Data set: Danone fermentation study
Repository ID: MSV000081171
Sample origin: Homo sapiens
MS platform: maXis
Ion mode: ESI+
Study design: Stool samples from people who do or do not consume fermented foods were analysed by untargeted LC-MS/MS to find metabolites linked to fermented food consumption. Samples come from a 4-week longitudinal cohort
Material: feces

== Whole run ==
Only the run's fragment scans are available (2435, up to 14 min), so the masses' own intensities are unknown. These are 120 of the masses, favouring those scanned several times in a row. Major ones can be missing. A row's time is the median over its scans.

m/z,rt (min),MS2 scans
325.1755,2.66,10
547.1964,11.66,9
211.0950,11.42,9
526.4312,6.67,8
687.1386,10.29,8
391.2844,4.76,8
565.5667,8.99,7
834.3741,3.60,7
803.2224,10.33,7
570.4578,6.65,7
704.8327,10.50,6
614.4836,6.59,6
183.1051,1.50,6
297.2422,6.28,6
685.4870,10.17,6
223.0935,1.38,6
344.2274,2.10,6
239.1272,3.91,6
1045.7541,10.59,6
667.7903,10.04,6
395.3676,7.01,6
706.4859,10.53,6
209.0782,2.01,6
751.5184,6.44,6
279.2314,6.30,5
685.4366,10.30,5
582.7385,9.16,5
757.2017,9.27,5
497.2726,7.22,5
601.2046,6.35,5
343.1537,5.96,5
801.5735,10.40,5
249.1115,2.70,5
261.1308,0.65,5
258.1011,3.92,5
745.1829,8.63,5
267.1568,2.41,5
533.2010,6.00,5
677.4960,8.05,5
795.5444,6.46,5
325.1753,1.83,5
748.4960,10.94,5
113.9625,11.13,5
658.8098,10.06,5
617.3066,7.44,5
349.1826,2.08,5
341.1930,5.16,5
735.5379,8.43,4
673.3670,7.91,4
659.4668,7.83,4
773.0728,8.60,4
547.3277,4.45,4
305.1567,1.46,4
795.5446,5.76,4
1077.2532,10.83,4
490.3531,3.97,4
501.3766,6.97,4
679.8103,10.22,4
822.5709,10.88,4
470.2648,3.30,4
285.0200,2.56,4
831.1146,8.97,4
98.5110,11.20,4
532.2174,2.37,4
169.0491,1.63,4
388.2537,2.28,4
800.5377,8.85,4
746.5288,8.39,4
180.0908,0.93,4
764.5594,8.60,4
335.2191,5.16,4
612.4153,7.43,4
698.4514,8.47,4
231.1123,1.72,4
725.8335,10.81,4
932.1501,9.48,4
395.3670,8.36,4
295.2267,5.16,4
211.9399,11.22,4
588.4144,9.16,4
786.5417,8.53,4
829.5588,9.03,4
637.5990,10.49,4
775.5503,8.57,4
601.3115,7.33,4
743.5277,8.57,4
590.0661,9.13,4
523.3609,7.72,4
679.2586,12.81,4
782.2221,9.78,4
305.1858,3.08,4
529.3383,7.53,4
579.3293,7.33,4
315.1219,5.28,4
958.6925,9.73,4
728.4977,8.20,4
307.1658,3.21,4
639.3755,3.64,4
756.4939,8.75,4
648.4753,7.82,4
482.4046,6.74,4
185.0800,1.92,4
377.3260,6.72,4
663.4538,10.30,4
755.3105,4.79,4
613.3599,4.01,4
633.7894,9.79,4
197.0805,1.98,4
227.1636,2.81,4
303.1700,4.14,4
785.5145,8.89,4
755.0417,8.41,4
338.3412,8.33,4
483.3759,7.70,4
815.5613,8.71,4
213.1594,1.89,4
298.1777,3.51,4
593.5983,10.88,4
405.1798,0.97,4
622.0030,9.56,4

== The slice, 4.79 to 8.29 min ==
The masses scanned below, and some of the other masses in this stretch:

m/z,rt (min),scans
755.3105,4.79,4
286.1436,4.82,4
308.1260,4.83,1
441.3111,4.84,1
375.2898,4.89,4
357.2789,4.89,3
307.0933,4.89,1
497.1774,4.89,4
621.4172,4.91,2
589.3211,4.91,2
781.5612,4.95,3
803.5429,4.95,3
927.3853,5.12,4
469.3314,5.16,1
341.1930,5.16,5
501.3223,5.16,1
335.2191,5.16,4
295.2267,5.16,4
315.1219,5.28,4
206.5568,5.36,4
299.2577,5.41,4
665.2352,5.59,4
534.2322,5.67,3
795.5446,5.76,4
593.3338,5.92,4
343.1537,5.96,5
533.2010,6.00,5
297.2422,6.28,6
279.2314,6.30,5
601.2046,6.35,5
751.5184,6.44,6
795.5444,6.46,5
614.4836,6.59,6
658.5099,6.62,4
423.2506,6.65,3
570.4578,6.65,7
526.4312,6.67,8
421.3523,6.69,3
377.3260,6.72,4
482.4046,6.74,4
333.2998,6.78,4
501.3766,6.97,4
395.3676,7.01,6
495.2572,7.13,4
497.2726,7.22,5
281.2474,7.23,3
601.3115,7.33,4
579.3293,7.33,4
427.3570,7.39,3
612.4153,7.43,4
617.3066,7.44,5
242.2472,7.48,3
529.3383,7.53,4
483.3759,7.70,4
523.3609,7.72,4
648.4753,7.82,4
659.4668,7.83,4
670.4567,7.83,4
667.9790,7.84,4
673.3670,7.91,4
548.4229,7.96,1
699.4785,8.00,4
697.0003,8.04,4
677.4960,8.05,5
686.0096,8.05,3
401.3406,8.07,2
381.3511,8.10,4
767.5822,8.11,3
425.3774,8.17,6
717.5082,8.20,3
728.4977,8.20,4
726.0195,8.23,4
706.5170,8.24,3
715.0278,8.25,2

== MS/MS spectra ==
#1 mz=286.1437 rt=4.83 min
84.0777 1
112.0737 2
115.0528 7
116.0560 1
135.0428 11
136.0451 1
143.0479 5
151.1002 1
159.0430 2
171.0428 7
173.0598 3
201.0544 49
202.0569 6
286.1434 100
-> Piperine, C17H19NO3, [M+H]+, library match (level 2). SMILES C(C=Cc1ccc2c(c1)OCO2)=CC(=O)N1CCCCC1.
Assigned peaks:
  286.1434 C17H20NO3+ precursor
  171.0428 C11H7O2+
  159.0430 C10H7O2+
  143.0479 C10H7O+
  135.0428 C8H7O2+
  115.0528 C9H7+

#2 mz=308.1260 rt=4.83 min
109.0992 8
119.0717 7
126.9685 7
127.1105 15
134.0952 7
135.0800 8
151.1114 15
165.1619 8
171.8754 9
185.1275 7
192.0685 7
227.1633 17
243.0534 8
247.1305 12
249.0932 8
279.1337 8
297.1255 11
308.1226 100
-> Elutes with scan 1, and the two masses fit one molecule, C17H19NO3, as [M+H]+ there and [M+Na]+ here. The ion is then C17H19NNaO3+.

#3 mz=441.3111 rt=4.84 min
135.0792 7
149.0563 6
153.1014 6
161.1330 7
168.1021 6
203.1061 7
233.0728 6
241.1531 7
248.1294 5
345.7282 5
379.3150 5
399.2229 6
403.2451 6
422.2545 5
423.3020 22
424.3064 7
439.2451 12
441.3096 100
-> Best ion formula, uncertain: C27H41N2O3+. A better scan would help confirm this.

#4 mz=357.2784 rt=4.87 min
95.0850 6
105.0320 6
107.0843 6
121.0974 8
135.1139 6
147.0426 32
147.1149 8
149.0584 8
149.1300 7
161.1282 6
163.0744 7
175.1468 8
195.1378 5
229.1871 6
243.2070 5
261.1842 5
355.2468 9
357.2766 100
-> [M+H-2H2O]+ of C24H40O4; a weak lead is ChenoDeoxyCholic acid, CC(CCC(=O)O)C1CCC2C3C(O)CC4CC(O)CCC4(C)C3CCC12C or something close to it.

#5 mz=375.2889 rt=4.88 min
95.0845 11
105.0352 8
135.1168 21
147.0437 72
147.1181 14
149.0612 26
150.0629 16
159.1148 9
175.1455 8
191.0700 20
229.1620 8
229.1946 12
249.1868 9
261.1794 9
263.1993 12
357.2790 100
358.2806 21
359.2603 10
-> Appears at about the same time as scan 4, and the two masses fit one molecule, C24H40O4, as [M+H-2H2O]+ there and [M+H-H2O]+ here. So this ion is probably C24H39O3+.

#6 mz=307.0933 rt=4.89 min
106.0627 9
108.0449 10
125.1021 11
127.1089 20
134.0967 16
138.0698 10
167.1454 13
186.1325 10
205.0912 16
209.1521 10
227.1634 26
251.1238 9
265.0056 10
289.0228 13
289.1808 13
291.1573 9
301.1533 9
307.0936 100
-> Best ion formula, uncertain: C17H16NaO4+. A better scan would help confirm this. Much of the strong signal is not assigned to this ion.

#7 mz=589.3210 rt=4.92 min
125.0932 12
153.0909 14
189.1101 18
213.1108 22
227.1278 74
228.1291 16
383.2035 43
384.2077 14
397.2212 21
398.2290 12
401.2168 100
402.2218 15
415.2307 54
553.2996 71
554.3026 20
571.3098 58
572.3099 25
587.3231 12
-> Ion formula C29H49O12+; adduct and structure open. A better scan would help confirm this.

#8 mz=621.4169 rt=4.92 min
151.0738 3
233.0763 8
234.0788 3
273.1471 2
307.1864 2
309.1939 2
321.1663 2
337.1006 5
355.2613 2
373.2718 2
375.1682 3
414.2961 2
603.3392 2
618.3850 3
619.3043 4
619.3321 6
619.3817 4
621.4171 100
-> Ion formula C30H62NaO11+; adduct and structure open. This ion alone may not settle the call.

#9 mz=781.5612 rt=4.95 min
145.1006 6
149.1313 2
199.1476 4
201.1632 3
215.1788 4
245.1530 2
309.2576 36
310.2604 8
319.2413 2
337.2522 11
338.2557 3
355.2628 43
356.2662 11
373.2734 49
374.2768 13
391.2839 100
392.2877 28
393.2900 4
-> Ion formula C48H77O8+; adduct and structure open. A better scan would help confirm this.

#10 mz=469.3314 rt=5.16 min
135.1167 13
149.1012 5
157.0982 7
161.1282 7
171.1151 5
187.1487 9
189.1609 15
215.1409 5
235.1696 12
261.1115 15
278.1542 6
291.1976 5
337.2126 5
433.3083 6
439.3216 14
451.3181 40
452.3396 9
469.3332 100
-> Losses from the precursor: H2O to 451.3181, 2 H2O to 433.3083. By mass alone: 171.1151 C13H15+. No formula scored well. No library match.

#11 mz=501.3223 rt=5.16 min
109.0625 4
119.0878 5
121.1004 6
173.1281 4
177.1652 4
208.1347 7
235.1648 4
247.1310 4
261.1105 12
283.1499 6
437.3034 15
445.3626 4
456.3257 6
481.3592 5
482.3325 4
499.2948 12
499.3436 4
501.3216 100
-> Losses from the precursor: CH2O2 + H2O to 437.3034. By mass alone: 121.1004 C9H13+. No formula scored well. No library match.

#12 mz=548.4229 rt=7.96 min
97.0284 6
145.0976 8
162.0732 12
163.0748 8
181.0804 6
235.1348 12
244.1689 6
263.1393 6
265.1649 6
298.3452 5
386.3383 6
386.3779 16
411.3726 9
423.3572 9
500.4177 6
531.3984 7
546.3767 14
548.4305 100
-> Losses from the precursor: CH4S to 500.4177. By mass alone: 97.0284 C5H5O2+. No formula scored well. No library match.

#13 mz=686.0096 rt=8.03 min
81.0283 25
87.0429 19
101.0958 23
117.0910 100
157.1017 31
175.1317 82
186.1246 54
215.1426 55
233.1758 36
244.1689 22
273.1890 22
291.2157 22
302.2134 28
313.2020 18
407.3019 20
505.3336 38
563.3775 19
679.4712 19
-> By mass alone: 101.0958 C6H13O+, 87.0429 C4H7O2+. No formula scored well. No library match.

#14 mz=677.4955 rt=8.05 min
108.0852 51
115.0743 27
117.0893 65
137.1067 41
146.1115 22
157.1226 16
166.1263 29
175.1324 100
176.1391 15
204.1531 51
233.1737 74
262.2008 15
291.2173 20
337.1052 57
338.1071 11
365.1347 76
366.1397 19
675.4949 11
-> Best ion formula, uncertain: C40H69O8+. A better scan would help confirm this.

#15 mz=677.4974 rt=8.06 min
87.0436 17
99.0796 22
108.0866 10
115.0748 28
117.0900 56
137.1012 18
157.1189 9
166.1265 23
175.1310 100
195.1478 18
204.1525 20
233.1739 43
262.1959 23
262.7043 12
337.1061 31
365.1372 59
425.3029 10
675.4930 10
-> Best ion formula, uncertain: C40H69O8+. A better scan would help confirm this. (p = 0.82).
Assigned peaks:
  233.1739 C12H25O4+
  175.1310 C9H19O3+
  117.0900 C6H13O2+
  115.0748 C6H11O2+
  99.0796 C6H11O+
  87.0436 C4H7O2+

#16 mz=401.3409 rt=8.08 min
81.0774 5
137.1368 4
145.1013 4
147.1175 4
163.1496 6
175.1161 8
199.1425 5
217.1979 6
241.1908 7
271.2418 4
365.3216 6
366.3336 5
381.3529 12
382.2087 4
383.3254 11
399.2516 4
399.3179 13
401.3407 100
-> Best ion formula, uncertain: C27H45O2+.

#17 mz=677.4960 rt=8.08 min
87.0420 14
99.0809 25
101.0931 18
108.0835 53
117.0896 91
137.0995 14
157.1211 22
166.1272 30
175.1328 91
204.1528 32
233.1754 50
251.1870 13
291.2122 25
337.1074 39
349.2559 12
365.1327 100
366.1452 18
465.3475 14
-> Best ion formula, uncertain: C40H69O8+. A better scan would help confirm this.

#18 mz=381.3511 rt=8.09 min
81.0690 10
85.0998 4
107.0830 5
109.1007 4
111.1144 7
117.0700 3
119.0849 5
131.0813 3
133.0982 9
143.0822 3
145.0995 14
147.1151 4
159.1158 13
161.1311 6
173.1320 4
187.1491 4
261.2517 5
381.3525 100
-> Tentative formulas, best first: C28H45+ 0.59. Under C28H45+: fragments: 173.1320 C13H17+, 161.1311 C12H17+, 159.1158 C12H15+, 147.1151 C11H15+, 145.0995 C11H13+, 119.0849 C9H11+, 109.1007 C8H13+, 85.0998 C6H13+, 81.0690 C6H9+. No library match.

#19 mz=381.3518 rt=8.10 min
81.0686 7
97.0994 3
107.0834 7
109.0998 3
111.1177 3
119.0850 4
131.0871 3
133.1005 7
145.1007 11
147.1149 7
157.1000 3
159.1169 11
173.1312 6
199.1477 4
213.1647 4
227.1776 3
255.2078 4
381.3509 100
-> Best ion formula, uncertain: C28H45+. (p = 0.67).
Assigned peaks:
  381.3509 C28H45+ precursor
  255.2078 C19H27+
  227.1776 C17H23+
  173.1312 C13H17+
  157.1000 C12H13+
  147.1149 C11H15+
  145.1007 C11H13+
  133.1005 C10H13+
  119.0850 C9H11+
  109.0998 C8H13+
  81.0686 C6H9+

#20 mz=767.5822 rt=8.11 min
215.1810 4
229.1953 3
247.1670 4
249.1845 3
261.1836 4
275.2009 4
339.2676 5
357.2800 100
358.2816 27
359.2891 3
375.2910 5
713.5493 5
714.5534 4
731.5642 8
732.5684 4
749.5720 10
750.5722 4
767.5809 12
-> Ion formula C48H79O7+; adduct and structure open. A better scan would help confirm this.

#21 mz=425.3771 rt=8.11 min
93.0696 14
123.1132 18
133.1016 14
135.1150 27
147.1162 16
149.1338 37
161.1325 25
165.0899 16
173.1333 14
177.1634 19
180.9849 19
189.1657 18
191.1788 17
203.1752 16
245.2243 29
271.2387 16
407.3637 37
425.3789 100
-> Losses from the precursor: H2O to 407.3637. By mass alone: 147.1162 C11H15+, 135.1150 C10H15+, 93.0696 C7H9+. No formula scored well. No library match.

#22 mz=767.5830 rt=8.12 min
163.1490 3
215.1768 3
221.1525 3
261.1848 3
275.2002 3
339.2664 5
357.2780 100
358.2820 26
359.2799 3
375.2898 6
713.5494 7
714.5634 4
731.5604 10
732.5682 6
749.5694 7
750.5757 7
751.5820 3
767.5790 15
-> Ion formula C48H79O7+; adduct and structure open. A better scan would help confirm this.

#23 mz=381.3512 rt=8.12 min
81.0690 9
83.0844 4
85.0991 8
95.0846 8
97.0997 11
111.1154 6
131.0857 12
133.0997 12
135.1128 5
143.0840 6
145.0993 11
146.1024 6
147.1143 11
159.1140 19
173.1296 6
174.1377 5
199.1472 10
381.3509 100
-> Best ion formula, uncertain: C28H45+.

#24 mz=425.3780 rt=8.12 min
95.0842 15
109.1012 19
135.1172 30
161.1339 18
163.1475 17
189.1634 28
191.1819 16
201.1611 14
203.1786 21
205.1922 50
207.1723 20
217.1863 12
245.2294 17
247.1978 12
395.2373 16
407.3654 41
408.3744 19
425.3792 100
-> Losses from the precursor: H2O to 407.3654. By mass alone: 163.1475 C12H19+, 95.0842 C7H11+. No formula scored well. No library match.

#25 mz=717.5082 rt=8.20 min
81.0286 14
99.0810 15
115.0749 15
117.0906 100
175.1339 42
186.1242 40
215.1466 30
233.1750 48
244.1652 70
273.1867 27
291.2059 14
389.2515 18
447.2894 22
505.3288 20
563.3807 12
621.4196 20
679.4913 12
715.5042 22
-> By mass alone: 117.0906 C6H13O2+, 115.0749 C6H11O2+. No formula scored well. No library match.

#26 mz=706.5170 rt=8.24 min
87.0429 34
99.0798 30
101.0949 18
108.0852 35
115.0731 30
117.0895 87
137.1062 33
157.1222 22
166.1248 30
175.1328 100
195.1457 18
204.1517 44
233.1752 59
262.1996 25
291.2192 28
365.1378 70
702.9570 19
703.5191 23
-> By mass alone: 137.1062 C8H13N2+, 99.0798 C6H11O+, 87.0429 C4H7O2+. No formula scored well. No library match.

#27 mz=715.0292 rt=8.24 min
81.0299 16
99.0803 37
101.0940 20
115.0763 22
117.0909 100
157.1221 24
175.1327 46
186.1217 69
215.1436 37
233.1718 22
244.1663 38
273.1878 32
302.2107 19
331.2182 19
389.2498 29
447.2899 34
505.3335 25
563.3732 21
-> By mass alone: 117.0909 C6H13O2+, 99.0803 C6H11O+. No formula scored well. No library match.

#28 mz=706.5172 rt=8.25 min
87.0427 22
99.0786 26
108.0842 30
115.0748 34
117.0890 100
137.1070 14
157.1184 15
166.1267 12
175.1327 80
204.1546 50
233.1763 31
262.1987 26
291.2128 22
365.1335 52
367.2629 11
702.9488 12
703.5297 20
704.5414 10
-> By mass alone: 137.1070 C8H13N2+, 115.0748 C6H11O2+, 87.0427 C4H7O2+. No formula scored well. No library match.

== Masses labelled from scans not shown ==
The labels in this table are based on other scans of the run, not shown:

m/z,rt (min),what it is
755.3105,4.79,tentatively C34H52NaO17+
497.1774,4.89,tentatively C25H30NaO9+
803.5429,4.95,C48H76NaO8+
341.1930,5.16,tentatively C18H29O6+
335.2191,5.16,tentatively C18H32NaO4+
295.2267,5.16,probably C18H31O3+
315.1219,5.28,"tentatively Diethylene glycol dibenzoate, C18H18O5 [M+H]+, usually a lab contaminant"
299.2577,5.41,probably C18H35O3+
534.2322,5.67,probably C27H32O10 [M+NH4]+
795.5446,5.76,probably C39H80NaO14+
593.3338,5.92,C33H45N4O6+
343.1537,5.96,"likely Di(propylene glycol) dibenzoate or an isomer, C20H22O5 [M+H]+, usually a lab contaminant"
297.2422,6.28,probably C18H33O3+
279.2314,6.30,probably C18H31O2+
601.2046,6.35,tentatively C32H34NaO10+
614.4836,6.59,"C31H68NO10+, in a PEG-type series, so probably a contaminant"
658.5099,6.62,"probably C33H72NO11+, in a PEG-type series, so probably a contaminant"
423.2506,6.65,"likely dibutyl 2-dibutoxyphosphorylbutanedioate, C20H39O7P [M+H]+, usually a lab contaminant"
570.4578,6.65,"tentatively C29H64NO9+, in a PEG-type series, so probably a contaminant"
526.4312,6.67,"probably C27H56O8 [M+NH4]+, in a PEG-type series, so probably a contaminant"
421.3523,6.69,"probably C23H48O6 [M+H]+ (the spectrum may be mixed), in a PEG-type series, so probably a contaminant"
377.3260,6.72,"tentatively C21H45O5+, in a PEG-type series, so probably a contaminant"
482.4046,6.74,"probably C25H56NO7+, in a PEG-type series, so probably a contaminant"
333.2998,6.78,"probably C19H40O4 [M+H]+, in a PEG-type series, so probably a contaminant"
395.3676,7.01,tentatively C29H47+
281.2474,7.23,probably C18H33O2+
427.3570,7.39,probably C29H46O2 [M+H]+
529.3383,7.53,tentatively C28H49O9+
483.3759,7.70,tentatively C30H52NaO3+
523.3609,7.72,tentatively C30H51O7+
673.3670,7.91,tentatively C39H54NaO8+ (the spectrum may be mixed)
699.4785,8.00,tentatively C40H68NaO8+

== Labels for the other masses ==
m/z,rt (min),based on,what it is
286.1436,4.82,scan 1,"putatively Piperine, C17H19NO3 [M+H]+"
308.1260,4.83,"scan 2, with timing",probably [M+Na]+ of the molecule that gives 286.1436 (putatively Piperine)
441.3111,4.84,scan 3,tentatively C27H41N2O3+
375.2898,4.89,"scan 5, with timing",probably [M+H-H2O]+ of the molecule that gives 357.2789 (tentatively ChenoDeoxyCholic acid or an isomer)
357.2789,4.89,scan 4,"tentatively ChenoDeoxyCholic acid or an isomer, C24H40O4 [M+H-2H2O]+"
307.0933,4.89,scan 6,tentatively C17H16NaO4+ (the spectrum may be mixed)
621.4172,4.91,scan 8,probably C30H62NaO11+
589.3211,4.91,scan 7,probably C29H49O12+
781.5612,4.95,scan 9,probably C48H77O8+
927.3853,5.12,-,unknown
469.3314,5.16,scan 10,unknown
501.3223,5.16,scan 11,unknown
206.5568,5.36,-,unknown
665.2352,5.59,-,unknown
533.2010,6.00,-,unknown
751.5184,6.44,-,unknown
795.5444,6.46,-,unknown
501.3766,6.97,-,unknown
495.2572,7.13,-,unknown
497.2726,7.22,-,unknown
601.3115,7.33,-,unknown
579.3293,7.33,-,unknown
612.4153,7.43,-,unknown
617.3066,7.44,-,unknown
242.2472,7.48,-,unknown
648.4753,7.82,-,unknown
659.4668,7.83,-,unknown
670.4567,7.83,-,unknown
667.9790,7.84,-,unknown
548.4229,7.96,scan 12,unknown
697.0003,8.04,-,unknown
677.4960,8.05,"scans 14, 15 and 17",tentatively C40H69O8+
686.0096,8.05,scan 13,unknown
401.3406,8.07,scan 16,tentatively C27H45O2+
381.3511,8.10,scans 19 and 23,tentatively C28H45+
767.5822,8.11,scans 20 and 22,probably C48H79O7+
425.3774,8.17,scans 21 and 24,unknown
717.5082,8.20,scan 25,unknown
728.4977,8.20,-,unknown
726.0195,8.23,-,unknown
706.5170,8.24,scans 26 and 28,unknown
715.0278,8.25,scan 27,unknown

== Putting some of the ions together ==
- At 4.82 min, 2 masses probably come from one molecule, putatively Piperine (C17H19NO3): 286.1436 [M+H]+ and 308.1260 [M+Na]+.
- At 4.89 min, 2 masses probably come from one molecule, tentatively ChenoDeoxyCholic acid or an isomer (C24H40O4): 357.2789 [M+H-2H2O]+ and 375.2898 [M+H-H2O]+.